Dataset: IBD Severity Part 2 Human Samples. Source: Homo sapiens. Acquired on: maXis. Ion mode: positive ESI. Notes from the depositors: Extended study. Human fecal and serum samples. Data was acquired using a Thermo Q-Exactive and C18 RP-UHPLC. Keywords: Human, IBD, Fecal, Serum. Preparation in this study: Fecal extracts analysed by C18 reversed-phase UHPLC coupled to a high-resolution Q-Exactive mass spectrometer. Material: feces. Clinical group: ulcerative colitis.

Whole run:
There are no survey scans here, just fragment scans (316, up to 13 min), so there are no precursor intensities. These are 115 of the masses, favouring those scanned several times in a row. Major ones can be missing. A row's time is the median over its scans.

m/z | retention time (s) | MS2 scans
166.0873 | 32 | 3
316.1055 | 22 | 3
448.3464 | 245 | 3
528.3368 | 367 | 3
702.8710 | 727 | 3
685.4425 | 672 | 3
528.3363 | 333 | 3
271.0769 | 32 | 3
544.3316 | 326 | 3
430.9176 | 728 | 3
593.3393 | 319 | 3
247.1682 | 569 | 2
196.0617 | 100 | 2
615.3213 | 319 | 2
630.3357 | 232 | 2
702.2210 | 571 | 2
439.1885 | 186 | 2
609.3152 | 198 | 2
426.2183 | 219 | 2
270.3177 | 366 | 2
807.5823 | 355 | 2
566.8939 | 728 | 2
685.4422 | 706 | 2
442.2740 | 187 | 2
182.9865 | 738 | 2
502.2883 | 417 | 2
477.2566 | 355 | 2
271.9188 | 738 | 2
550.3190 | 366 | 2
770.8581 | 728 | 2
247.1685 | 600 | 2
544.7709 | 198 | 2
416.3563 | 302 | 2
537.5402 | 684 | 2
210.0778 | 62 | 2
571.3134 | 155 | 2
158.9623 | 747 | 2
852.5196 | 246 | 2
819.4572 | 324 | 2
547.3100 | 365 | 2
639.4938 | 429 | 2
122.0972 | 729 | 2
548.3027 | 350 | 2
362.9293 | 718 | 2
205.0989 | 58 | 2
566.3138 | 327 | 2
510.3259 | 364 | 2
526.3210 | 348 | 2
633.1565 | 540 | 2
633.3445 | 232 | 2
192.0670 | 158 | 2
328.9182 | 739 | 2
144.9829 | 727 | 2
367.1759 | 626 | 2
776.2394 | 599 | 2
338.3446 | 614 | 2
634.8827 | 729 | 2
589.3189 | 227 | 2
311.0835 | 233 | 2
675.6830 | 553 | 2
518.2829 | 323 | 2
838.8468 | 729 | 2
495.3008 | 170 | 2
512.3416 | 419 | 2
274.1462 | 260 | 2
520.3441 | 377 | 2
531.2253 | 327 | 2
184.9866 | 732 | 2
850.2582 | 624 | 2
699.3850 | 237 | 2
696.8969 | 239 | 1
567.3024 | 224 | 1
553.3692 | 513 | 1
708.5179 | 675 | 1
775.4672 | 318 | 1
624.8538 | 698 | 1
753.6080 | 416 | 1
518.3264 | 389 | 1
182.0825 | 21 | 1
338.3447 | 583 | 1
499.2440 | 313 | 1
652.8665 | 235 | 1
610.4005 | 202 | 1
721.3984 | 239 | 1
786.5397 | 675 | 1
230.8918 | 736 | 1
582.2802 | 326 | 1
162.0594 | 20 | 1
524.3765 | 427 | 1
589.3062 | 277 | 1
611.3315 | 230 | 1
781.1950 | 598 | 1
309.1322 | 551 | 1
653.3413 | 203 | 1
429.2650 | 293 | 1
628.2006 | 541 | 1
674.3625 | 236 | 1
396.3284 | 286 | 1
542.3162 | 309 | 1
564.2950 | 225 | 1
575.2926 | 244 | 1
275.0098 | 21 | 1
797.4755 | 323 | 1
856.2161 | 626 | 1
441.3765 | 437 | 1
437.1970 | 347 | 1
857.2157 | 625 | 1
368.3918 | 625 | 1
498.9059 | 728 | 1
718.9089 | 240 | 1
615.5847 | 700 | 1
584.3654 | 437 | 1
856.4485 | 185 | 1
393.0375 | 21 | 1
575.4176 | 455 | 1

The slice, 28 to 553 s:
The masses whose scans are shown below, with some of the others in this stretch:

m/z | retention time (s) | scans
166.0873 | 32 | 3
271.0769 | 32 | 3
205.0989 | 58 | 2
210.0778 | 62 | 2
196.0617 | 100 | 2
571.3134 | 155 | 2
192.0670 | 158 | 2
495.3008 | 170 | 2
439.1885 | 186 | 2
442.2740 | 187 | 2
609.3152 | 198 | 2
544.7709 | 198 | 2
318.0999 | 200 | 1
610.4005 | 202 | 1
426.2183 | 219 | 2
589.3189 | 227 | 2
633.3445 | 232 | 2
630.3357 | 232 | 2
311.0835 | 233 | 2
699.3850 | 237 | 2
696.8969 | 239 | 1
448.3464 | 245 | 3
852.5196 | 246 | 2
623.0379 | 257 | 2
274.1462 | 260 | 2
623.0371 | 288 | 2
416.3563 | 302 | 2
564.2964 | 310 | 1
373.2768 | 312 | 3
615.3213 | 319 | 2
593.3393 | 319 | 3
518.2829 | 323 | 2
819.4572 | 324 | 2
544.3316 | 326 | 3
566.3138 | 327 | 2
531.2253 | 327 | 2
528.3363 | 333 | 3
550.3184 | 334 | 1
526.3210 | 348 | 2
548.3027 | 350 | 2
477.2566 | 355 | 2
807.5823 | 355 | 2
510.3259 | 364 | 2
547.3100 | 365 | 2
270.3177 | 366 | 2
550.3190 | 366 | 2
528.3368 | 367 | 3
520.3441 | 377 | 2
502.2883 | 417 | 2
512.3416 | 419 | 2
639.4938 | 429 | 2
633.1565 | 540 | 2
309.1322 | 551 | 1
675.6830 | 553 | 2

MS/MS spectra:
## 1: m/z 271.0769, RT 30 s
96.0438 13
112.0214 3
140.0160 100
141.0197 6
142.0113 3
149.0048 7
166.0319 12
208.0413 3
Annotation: [M+H]+ of C11H14N2O4S, probably 3-(Cystein-S-yl)paracetamol, CC(=O)Nc1ccc(O)c(SCC(N)C(=O)O)c1. Confidence 0.73.
Possible structures for C11H14N2O4S [M+H]+ (probability):
- 3-(Cystein-S-yl)paracetamol, CC(=O)Nc1ccc(O)c(SCC(N)C(=O)O)c1: 0.73
- CC(=O)Nc1ccc(O)cc1SCC(N)C(=O)O: 0.04
- not listed: 0.23
Annotated peaks:
- m/z 166.0319 C8H8NOS+ (loss of C3H7NO3)
- m/z 149.0048 C8H5OS+ (loss of C3H10N2O3)
- m/z 140.0160 C6H6NOS+ (loss of C5H9NO3)
- m/z 96.0438 C5H6NO+ (loss of C6H9NO3S)

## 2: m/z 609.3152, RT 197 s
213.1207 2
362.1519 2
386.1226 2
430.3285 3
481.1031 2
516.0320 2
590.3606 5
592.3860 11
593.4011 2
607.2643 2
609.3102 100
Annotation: Composition C26H50NaO14+; not identified further. This ion alone may not settle the call.

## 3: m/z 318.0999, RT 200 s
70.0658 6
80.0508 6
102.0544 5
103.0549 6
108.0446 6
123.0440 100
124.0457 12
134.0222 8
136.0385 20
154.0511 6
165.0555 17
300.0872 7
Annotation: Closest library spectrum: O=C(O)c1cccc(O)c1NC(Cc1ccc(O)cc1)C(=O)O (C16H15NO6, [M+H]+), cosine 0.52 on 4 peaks; too weak to name it. Small ions: 123.0440 C7H7O2+, 108.0446 C6H6NO+, 102.0544 C4H8NO2+.

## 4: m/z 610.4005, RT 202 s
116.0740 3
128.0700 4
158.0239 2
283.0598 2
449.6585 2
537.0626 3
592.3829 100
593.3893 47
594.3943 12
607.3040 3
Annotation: Best ion formula, uncertain: C33H56NO9+. This scan alone may not settle the call. Confidence 0.78.
Annotated peaks:
- m/z 593.3893 C33H55NO8+•
- m/z 592.3829 C33H54NO8+ (loss of H2O)

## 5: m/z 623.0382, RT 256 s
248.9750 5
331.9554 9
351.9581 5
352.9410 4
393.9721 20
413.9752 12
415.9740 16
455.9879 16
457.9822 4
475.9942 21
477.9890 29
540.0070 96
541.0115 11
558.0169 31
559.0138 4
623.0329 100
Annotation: Reads as inorganic or metal-containing ion. This scan alone may not settle the call. Confidence 0.78.

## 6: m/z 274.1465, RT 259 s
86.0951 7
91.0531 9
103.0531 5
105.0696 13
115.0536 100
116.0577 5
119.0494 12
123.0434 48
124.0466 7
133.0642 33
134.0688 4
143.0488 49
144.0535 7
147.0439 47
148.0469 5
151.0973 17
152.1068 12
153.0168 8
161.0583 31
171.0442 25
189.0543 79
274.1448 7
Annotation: [M+H]+ of C16H19NO3; best candidate, uncertain: O=C(C=CC=Cc1ccc(O)c(O)c1)N1CCCCC1. Confidence 0.64.
Possible structures for C16H19NO3 [M+H]+ (probability):
- O=C(C=CC=Cc1ccc(O)c(O)c1)N1CCCCC1: 0.64
- O=C(C=CC=Cc1cccc(O)c1O)N1CCCCC1 (in silico): 0.03
- not listed: 0.33
Annotated peaks:
- m/z 274.1448 C16H20NO3+ (precursor)
- m/z 189.0543 C11H9O3+ (loss of C5H11N)
- m/z 171.0442 C11H7O2+ (loss of C5H13NO)
- m/z 161.0583 C10H9O2+ (loss of C6H11NO)
- m/z 152.1068 C9H14NO+ (loss of C7H6O2)
- m/z 147.0439 C9H7O2+ (loss of C7H13NO)
- m/z 143.0488 C10H7O+ (loss of C6H13NO2)
- m/z 133.0642 C9H9O+ (loss of C7H11NO2)
- m/z 123.0434 C7H7O2+ (loss of C9H13NO)
- m/z 119.0494 C8H7O+ (loss of C8H13NO2)
- m/z 115.0536 C9H7+ (loss of C7H13NO3)
- m/z 105.0696 C8H9+ (loss of C8H11NO3)
- m/z 103.0531 C8H7+ (loss of C8H13NO3)
- m/z 91.0531 C7H7+ (loss of C9H13NO3)
- m/z 86.0951 C5H12N+ (loss of C11H8O3)

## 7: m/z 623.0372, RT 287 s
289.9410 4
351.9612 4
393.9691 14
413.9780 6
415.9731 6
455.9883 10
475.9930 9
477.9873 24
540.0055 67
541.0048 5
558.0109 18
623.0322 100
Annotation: Reads as inorganic or metal-containing ion. This scan alone may not settle the call. Confidence 0.78.

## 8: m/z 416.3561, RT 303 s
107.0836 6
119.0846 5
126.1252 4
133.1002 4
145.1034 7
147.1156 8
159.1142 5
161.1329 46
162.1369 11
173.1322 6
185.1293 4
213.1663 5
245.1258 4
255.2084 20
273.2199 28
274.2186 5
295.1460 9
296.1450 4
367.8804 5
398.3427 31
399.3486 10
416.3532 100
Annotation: Small ions: 173.1322 C13H17+, 147.1156 C11H15+, 133.1002 C10H13+, 119.0846 C9H11+.

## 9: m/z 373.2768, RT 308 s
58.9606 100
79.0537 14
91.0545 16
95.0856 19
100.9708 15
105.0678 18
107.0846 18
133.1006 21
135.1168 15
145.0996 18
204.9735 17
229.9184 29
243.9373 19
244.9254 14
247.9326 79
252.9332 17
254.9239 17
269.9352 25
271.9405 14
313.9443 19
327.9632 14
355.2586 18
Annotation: Composition C24H37O3+; not identified further. Much of the strong signal is not assigned to this ion.

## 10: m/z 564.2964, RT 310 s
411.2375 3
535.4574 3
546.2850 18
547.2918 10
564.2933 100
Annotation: Best ion formula, uncertain: C31H43NNaO7+.

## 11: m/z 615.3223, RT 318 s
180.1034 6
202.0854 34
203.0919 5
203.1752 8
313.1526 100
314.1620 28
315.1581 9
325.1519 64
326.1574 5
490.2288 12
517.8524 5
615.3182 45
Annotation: [M+Na]+ of C33H44N4O6, probably Urobilinogen, CCC1=C(C)C(Cc2[nH]c(Cc3[nH]c(CC4NC(=O)C(C)=C4CC)c(C)c3CCC(=O)O)c(CCC(=O)O)c2C)NC1=O. Confidence 0.71.
Possible structures for C33H44N4O6 [M+Na]+ (probability):
- Urobilinogen, CCC1=C(C)C(Cc2[nH]c(Cc3[nH]c(CC4NC(=O)C(C)=C4CC)c(C)c3CCC(=O)O)c(CCC(=O)O)c2C)NC1=O: 0.71
- CCC1=C(C)C(Cc2[nH]c(Cc3[nH]c(CC4NC(=O)C(CC)=C4C)c(C)c3CCC(=O)O)c(CCC(=O)O)c2C)NC1=O: 0.08
- not listed: 0.21
Annotated peaks:
- m/z 615.3182 C33H44N4NaO6+ (precursor)
- m/z 490.2288 C26H33N3NaO5+ (loss of C7H11NO)
- m/z 314.1620 C19H21N3Na+
- m/z 313.1526 C18H21N2O3+
- m/z 203.0919 C10H11N4O+
- m/z 202.0854 C12H12NO2+

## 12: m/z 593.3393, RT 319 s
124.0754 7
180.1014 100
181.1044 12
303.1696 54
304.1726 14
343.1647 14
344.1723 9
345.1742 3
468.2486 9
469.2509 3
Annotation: Elutes with scan 11, and the two masses fit one molecule, C33H44N4O6, as [M+Na]+ there and [M+H]+ here. [M+H]+ of C33H44N4O6; best candidate, uncertain: Urobilinogen, CCC1=C(C)C(Cc2[nH]c(Cc3[nH]c(CC4NC(=O)C(C)=C4CC)c(C)c3CCC(=O)O)c(CCC(=O)O)c2C)NC1=O. Confidence 0.69.
Possible structures for C33H44N4O6 [M+H]+ (probability):
- Urobilinogen, CCC1=C(C)C(Cc2[nH]c(Cc3[nH]c(CC4NC(=O)C(C)=C4CC)c(C)c3CCC(=O)O)c(CCC(=O)O)c2C)NC1=O: 0.69
- CCC1=C(C)C(Cc2[nH]c(Cc3[nH]c(CC4NC(=O)C(CC)=C4C)c(C)c3CCC(=O)O)c(CCC(=O)O)c2C)NC1=O: 0.06
- not listed: 0.25
Annotated peaks:
- m/z 343.1647 C19H23N2O4+
- m/z 303.1696 C17H23N2O3+
- m/z 180.1014 C10H14NO2+
- m/z 124.0754 C7H10NO+

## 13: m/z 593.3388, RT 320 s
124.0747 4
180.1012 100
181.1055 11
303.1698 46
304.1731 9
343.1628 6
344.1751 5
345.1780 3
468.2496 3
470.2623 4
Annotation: Appears at about the same time as scan 11, and together they fit one molecule, C33H44N4O6, as [M+Na]+ there and [M+H]+ here. [M+H]+ of C33H44N4O6; best candidate, uncertain: Urobilinogen, CCC1=C(C)C(Cc2[nH]c(Cc3[nH]c(CC4NC(=O)C(C)=C4CC)c(C)c3CCC(=O)O)c(CCC(=O)O)c2C)NC1=O. Confidence 0.65.
Possible structures for C33H44N4O6 [M+H]+ (probability):
- Urobilinogen, CCC1=C(C)C(Cc2[nH]c(Cc3[nH]c(CC4NC(=O)C(C)=C4CC)c(C)c3CCC(=O)O)c(CCC(=O)O)c2C)NC1=O: 0.65
- CCC1=C(C)C(Cc2[nH]c(Cc3[nH]c(CC4NC(=O)C(CC)=C4C)c(C)c3CCC(=O)O)c(CCC(=O)O)c2C)NC1=O: 0.06
- not listed: 0.29
Annotated peaks:
- m/z 344.1751 C22H22N3O+
- m/z 343.1628 C19H23N2O4+
- m/z 303.1698 C17H23N2O3+
- m/z 180.1012 C10H14NO2+

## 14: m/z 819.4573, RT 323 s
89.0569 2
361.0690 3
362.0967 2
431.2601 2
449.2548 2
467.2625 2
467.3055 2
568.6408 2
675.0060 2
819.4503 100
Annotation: Composition C42H68NaO14+; not identified further.

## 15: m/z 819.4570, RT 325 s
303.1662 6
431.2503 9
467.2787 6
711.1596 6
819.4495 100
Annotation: Composition C42H68NaO14+; not identified further. This scan alone may not settle the call.

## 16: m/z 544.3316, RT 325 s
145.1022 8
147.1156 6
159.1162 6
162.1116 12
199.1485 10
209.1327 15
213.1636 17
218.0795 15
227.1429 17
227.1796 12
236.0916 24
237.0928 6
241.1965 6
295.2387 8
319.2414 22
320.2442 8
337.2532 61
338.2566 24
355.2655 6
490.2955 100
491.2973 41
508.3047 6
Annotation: Small ions: 162.1116 C7H16NO3+, 159.1162 C12H15+, 147.1156 C11H15+.

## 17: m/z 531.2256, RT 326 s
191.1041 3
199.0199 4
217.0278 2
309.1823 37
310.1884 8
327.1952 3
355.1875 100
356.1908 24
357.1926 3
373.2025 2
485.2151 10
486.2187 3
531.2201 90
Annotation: C26H36NaO10+; most likely C26H36O10 as [M+Na]+. No structure assigned. Confidence 0.90.
Annotated peaks:
- m/z 531.2201 C26H36NaO10+ (precursor)
- m/z 355.1875 C20H28NaO4+ (loss of C6H8O6)
- m/z 199.0199 C6H8NaO6+

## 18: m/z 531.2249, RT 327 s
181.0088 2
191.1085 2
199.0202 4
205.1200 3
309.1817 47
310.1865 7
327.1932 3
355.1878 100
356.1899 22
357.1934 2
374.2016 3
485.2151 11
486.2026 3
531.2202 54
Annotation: C26H36NaO10+; most likely C26H36O10 as [M+Na]+. No structure assigned. Confidence 0.90.
Annotated peaks:
- m/z 531.2202 C26H36NaO10+ (precursor)
- m/z 309.1817 C19H26NaO2+
- m/z 199.0202 C6H8NaO6+

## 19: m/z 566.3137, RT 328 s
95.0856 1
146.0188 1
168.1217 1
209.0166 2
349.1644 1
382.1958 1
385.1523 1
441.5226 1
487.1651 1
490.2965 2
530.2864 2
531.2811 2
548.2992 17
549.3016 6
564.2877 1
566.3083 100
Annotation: Best ion formula, uncertain: C31H45NNaO7+. This scan alone may not settle the call.

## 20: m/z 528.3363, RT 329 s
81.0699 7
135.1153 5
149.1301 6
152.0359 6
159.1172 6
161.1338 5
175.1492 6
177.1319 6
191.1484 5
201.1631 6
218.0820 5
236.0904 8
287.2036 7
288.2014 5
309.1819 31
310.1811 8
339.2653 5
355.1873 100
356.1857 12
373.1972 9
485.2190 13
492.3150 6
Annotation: Best ion formula, uncertain: C31H46NO6+. Confidence 0.79.
Possible structures for C31H45NO6 [M+H]+ (probability):
- CC(CCC(=O)Nc1ccc(O)c(C(=O)O)c1)C1CCC2C3C(O)CC4CC(O)CCC4(C)C3CCC12C: 0.15
- CC(CCC(=O)O)C1CCC2C3C(O)CC4CC(OC(=O)c5cccc(N)c5O)CCC4(C)C3CCC12C: 0.07
- CC(CCC(=O)O)C1CCC2C3C(O)CC4CC(OCc5ccccc5[N+](=O)[O-])CCC4(C)C3CCC12C: 0.04
- not listed: 0.74
Annotated peaks:
- m/z 356.1857 C21H26NO4+ (loss of C10H20O2)
- m/z 355.1873 C22H27O4+ (loss of C9H19NO2)
- m/z 339.2653 C24H35O+ (loss of C7H11NO5)
- m/z 236.0904 C12H14NO4+
- m/z 201.1631 C15H21+
- m/z 135.1153 C10H15+
- m/z 81.0699 C6H9+

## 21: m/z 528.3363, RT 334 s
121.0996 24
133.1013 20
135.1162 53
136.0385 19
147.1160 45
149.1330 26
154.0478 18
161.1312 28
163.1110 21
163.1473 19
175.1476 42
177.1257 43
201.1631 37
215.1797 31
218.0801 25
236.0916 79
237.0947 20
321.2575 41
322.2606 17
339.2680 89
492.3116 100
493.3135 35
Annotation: Composition C31H46NO6+; not identified further. Confidence 0.94.
Annotated peaks:
- m/z 339.2680 C24H35O+ (loss of C7H11NO5)
- m/z 321.2575 C24H33+
- m/z 236.0916 C12H14NO4+
- m/z 218.0801 C12H12NO3+
- m/z 201.1631 C15H21+
- m/z 177.1257 C12H17O+
- m/z 175.1476 C13H19+
- m/z 163.1473 C12H19+
- m/z 163.1110 C11H15O+
- m/z 161.1312 C12H17+
- m/z 147.1160 C11H15+
- m/z 136.0385 C7H6NO2+
- m/z 135.1162 C10H15+
- m/z 133.1013 C10H13+

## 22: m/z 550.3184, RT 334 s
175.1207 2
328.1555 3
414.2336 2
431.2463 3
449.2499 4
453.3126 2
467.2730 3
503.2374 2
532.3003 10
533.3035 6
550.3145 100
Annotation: Best ion formula, uncertain: C31H45NNaO6+.

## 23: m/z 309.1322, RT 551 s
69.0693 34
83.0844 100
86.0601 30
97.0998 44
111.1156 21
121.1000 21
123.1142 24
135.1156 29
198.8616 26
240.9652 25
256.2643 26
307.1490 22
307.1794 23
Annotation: Small ions: 135.1156 C10H15+, 121.1000 C9H13+, 86.0601 C4H8NO+, 69.0693 C5H9+.

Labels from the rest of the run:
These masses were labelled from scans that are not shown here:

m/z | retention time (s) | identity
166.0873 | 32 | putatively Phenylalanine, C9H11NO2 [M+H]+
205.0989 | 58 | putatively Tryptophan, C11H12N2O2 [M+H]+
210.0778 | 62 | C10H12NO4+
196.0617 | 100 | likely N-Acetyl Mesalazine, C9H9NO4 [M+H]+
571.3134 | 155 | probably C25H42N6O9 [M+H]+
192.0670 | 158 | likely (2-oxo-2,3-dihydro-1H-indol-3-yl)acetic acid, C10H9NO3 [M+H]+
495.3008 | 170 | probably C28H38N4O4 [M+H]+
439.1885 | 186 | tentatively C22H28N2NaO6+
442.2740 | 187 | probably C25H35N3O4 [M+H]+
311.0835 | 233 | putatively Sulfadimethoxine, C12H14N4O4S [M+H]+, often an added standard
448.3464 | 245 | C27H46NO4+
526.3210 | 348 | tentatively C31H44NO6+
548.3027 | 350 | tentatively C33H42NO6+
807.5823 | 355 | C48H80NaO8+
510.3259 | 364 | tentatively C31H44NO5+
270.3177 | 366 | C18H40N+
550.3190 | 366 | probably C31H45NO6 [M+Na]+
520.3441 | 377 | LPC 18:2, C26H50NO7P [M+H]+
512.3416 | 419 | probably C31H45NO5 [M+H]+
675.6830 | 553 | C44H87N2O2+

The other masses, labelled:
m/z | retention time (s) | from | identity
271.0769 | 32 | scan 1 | likely 3-(Cystein-S-yl)paracetamol, C11H14N2O4S [M+H]+
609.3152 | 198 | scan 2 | probably C26H50NaO14+
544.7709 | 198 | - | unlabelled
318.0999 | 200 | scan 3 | unlabelled
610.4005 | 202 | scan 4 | tentatively C33H56NO9+
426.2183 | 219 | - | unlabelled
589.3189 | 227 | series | likely a PEG-type polymer or detergent, one of a series 44.026 Da apart in neutral mass
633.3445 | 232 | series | likely a PEG-type polymer or detergent, one of a series 44.026 Da apart in neutral mass
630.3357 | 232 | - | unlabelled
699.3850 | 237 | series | likely a PEG-type polymer or detergent, one of a series 44.026 Da apart in neutral mass
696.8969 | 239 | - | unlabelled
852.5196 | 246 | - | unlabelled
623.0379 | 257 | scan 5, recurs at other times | probably an inorganic or metal-containing ion (perhaps background, or a peak's tail)
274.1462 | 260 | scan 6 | tentatively O=C(C=CC=Cc1ccc(O)c(O)c1)N1CCCCC1, C16H19NO3 [M+H]+
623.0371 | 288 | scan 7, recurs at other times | probably an inorganic or metal-containing ion (perhaps background, or a peak's tail)
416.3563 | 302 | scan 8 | unlabelled
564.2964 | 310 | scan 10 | tentatively C31H43NNaO7+
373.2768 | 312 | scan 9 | probably C24H37O3+ (the spectrum may be mixed)
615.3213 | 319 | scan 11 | likely Urobilinogen, C33H44N4O6 [M+Na]+
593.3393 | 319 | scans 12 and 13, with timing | probably [M+H]+ of the molecule that gives 615.3213 (likely Urobilinogen)
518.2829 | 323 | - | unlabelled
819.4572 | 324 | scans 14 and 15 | probably C42H68NaO14+
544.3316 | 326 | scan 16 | unlabelled
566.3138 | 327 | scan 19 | tentatively C31H45NNaO7+
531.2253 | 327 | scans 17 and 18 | probably C26H36O10 [M+Na]+
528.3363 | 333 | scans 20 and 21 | tentatively C31H46NO6+
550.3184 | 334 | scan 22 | tentatively C31H45NNaO6+
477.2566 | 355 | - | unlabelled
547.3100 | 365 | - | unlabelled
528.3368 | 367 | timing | probably [M+H]+ of the molecule that gives 550.3190 (C31H45NO6)
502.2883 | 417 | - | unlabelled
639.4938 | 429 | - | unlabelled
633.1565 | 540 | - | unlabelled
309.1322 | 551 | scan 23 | unlabelled

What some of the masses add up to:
- At 319 s, 2 masses probably come from one molecule, likely Urobilinogen (C33H44N4O6): 615.3213 [M+Na]+ and 593.3393 [M+H]+.
- At 366 s, 2 masses probably come from one molecule, C31H45NO6: 550.3190 [M+Na]+ and 528.3368 [M+H]+.